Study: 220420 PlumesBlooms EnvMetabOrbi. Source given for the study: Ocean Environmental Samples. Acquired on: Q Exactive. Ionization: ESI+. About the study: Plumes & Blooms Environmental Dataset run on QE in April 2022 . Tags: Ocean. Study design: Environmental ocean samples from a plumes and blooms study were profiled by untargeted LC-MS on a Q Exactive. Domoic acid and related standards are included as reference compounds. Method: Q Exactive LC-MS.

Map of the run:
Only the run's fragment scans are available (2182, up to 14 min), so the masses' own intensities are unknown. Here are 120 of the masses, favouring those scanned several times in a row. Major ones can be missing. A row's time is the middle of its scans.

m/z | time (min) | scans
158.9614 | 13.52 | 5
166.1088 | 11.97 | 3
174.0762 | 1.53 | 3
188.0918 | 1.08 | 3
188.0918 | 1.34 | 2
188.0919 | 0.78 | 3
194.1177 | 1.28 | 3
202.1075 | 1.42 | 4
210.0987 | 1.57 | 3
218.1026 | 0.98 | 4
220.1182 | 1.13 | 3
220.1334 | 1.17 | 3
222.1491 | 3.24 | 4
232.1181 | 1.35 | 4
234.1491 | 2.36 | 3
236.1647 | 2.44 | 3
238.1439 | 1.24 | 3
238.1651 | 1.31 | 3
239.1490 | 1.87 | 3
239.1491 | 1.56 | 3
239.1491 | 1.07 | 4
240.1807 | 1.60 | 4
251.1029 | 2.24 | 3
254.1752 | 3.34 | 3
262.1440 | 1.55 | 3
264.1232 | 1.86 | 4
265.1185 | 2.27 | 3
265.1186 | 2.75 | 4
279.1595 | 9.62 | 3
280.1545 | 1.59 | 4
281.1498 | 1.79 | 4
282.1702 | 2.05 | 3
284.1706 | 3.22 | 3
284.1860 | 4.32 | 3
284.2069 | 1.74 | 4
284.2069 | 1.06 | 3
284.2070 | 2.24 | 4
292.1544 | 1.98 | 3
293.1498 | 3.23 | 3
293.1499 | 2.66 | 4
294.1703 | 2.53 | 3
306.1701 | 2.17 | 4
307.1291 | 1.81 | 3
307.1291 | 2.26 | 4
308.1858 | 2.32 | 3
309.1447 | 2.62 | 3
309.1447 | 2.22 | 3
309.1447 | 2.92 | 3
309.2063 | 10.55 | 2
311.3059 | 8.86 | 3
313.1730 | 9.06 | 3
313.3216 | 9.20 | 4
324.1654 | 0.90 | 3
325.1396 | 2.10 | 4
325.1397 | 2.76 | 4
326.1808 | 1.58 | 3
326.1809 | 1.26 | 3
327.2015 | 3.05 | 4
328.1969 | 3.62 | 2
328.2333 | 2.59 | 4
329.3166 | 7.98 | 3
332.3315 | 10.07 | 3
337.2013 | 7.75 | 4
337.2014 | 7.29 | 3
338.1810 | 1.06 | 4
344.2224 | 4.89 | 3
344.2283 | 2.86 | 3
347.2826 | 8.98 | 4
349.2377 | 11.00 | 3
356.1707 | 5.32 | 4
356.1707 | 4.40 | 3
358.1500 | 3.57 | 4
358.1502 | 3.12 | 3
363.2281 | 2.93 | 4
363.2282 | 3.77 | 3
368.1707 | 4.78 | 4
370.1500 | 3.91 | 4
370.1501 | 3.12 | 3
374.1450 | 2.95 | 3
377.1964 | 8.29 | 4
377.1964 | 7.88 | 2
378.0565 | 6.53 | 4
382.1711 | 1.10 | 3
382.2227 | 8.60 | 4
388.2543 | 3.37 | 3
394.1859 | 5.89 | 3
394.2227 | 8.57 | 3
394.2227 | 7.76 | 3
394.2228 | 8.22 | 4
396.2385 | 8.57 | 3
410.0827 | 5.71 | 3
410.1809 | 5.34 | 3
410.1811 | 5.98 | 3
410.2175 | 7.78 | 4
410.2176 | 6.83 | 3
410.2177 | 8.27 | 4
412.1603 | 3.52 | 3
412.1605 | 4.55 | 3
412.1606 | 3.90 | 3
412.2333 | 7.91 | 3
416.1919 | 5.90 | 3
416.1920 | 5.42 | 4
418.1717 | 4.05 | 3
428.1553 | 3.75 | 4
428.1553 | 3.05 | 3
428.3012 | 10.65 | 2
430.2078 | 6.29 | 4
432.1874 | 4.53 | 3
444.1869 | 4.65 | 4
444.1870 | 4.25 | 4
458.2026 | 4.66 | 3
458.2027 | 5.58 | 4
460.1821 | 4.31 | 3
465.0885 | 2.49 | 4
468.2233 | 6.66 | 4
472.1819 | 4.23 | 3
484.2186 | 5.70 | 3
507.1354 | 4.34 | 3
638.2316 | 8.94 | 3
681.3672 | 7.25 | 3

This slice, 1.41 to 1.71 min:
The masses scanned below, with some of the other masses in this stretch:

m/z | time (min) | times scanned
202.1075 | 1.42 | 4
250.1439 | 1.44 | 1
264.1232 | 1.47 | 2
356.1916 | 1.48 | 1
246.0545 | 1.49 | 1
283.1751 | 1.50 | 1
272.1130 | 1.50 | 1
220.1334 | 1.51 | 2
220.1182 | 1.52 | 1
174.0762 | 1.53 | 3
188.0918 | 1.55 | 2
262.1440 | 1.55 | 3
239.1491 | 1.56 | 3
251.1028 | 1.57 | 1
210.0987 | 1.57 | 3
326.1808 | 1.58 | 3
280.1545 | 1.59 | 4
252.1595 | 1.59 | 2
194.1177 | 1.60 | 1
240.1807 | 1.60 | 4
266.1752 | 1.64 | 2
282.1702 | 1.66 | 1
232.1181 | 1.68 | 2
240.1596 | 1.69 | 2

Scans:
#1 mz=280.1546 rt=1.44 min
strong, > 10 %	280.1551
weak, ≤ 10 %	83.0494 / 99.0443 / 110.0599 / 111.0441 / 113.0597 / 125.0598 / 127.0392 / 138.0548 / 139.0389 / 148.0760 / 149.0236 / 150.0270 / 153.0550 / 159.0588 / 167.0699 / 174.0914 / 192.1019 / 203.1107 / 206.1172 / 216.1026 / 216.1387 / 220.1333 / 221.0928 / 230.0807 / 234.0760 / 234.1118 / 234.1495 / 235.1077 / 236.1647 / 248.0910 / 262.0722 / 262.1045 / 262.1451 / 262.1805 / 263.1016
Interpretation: Best ion formula, uncertain: C15H22NO4+.

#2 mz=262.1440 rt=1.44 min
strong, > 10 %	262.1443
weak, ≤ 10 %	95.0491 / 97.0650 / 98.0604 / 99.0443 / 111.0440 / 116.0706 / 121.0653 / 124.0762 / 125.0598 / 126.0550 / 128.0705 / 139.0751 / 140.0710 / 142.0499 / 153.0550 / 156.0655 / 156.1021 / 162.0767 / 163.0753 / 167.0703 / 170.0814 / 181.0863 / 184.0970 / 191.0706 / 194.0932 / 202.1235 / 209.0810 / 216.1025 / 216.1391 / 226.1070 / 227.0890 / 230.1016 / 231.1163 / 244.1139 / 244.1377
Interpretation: The ion is C15H20NO3+.

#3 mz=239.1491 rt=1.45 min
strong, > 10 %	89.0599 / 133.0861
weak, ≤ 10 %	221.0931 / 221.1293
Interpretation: Likely pentaethylene glycol, OCCOCCOCCOCCOCCO (C10H22O6, [M+H]+). Likely class: Organooxygen compounds.
Chance of each structure for C10H22O6 [M+H]+: pentaethylene glycol, OCCOCCOCCOCCOCCO, p=83%; something else, p=17%

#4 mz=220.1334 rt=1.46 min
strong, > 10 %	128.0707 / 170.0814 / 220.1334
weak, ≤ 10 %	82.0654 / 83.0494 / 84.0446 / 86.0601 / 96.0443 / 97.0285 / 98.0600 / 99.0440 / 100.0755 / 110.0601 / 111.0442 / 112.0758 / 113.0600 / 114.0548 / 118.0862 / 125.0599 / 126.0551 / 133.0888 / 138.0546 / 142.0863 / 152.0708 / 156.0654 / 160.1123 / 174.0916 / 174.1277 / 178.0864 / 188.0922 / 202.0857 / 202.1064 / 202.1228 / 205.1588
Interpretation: Ion C13H18NO2+, likely [M+H]+ of C13H17NO2; structure open.

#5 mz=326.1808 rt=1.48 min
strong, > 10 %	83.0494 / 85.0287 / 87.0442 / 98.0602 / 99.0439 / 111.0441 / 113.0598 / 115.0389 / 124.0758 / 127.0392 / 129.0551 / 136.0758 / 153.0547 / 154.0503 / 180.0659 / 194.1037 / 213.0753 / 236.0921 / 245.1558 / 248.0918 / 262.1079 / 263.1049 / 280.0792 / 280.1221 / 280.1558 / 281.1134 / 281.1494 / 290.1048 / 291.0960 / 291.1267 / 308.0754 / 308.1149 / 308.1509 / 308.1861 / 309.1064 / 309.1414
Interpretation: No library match. Formula: undetermined. Small ions: 111.0441 C6H7O2+, 98.0602 C5H8NO+, 87.0442 C4H7O2+, 85.0287 C4H5O2+, 83.0494 C5H7O+.

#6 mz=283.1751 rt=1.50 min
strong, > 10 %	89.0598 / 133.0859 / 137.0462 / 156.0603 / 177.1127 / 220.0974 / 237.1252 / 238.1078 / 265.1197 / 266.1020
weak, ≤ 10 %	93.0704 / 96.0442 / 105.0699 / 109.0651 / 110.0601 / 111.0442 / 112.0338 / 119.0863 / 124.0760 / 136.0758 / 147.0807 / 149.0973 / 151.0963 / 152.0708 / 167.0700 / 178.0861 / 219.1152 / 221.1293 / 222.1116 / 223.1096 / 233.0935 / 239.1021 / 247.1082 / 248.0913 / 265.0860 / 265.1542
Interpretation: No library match. Formula: undetermined. Small ions: 137.0462 C5H5N4O+, 136.0758 C8H10NO+, 133.0859 C6H13O3+, 110.0601 C6H8NO+, 89.0598 C4H9O2+. Commonly read as 133.0859 (polyethylene glycol unit), 89.0598 (polyethylene glycol unit), though other structures fit.

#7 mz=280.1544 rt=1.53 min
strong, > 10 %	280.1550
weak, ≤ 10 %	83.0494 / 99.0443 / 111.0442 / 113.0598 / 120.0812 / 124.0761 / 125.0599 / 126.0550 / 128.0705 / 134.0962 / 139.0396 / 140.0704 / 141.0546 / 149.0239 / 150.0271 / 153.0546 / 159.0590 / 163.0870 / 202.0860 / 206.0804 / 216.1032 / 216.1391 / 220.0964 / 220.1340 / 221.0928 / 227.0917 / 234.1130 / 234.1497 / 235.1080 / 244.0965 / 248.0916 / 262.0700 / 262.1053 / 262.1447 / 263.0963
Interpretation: Best ion formula, uncertain: C15H22NO4+.

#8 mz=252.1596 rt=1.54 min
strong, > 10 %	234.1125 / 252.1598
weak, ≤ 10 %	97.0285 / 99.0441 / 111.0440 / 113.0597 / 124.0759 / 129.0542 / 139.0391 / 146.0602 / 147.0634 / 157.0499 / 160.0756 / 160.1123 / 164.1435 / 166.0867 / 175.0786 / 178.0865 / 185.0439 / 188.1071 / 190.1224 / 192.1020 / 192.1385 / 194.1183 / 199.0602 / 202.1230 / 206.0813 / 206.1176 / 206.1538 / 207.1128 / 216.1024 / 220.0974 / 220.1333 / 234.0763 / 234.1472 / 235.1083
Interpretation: Best ion formula, uncertain: C14H22NO3+.

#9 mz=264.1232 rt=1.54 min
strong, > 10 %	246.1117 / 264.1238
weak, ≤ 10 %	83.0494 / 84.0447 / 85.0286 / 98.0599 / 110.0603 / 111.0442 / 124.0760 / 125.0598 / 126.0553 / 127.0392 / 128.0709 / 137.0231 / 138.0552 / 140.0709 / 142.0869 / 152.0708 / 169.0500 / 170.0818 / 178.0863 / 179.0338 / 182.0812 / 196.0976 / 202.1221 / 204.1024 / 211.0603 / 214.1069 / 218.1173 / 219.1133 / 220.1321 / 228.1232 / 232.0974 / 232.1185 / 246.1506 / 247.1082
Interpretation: The ion is C14H18NO4+.

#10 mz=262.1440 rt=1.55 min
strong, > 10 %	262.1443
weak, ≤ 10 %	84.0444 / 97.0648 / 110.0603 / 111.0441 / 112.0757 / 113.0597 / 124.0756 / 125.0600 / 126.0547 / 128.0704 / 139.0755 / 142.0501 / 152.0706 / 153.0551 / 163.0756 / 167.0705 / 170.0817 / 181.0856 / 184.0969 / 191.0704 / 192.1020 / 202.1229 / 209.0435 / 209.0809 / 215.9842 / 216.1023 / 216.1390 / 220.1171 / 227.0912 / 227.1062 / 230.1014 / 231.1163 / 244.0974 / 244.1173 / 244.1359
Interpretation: Best ion formula, uncertain: C15H20NO3+.

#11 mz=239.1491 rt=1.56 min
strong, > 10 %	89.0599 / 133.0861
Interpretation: Likely pentaethylene glycol, OCCOCCOCCOCCOCCO (C10H22O6, [M+H]+). Likely class: Organooxygen compounds.
Chance of each structure for C10H22O6 [M+H]+: pentaethylene glycol, OCCOCCOCCOCCOCCO, p=84%; something else, p=16%

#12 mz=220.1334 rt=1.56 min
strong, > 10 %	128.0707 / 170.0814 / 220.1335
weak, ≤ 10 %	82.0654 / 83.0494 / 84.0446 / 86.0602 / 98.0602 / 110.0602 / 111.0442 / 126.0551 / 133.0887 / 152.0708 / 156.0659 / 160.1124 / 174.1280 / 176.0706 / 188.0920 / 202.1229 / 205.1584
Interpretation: Ion C13H18NO2+, likely [M+H]+ of C13H17NO2; structure open.

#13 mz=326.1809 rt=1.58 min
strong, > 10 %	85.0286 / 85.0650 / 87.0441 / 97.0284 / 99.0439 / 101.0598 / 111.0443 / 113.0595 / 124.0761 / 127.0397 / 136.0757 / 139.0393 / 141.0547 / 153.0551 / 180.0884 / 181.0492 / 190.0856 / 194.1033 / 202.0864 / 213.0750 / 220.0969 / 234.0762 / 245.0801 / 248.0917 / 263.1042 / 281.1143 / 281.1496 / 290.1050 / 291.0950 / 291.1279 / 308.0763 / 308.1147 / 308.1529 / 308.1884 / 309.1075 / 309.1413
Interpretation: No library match. Formula: undetermined. Small ions: 127.0397 C6H7O3+, 113.0595 C6H9O2+, 111.0443 C6H7O2+, 99.0439 C5H7O2+, 85.0286 C4H5O2+.

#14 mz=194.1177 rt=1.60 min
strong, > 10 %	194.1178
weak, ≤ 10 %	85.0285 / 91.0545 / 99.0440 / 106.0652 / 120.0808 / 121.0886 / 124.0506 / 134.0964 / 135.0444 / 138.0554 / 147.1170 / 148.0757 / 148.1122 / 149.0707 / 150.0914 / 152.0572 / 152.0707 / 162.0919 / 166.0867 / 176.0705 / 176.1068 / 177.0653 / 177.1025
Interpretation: Ion C11H16NO2+, likely [M+H]+ of C11H15NO2; structure open.

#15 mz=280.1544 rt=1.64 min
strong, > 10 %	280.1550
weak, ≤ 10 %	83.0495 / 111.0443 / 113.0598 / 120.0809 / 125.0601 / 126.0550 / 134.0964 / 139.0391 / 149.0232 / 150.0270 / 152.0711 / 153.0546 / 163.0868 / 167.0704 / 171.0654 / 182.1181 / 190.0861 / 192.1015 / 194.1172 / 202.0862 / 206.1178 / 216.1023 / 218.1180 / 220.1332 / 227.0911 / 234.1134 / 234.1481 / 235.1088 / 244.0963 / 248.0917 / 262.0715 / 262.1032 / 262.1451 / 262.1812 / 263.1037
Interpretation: Best ion formula, uncertain: C15H22NO4+.

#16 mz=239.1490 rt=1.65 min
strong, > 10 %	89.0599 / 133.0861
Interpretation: Likely pentaethylene glycol, OCCOCCOCCOCCOCCO (C10H22O6, [M+H]+). Likely class: Organooxygen compounds.
Chance of each structure for C10H22O6 [M+H]+: pentaethylene glycol, OCCOCCOCCOCCOCCO, p=84%; something else, p=16%

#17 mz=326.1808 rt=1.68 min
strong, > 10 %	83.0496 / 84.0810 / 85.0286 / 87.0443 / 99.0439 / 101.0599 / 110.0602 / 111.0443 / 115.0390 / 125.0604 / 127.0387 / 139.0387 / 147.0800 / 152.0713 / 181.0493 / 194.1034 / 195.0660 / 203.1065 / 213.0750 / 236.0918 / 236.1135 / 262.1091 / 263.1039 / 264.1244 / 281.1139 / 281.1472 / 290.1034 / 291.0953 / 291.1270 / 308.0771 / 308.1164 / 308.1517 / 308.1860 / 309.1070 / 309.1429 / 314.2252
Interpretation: Best ion formula, uncertain: C13H28NO8+. This spectrum alone may not be enough to confirm it.

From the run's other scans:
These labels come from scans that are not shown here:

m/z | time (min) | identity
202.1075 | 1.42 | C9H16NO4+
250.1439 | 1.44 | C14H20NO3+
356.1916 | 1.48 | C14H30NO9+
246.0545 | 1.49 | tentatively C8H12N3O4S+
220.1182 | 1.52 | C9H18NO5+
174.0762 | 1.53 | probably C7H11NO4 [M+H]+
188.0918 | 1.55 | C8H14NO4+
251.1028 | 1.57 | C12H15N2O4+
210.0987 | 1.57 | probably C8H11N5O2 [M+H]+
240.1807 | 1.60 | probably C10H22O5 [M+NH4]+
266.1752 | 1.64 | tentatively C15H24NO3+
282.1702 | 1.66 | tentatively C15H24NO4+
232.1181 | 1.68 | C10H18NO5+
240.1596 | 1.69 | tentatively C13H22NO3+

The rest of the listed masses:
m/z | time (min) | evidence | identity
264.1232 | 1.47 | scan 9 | C14H18NO4+
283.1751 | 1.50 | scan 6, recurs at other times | unassigned (perhaps background, or a peak's tail)
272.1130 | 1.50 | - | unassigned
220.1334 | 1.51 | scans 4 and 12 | probably C13H17NO2 [M+H]+
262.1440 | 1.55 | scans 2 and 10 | C15H20NO3+
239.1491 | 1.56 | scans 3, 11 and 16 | likely pentaethylene glycol, C10H22O6 [M+H]+, usually a lab contaminant
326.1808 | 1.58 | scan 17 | tentatively C13H28NO8+
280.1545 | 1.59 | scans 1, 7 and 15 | tentatively C15H22NO4+
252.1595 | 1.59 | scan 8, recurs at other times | tentatively C14H22NO3+ (perhaps background, or a peak's tail)
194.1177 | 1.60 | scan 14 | probably C11H15NO2 [M+H]+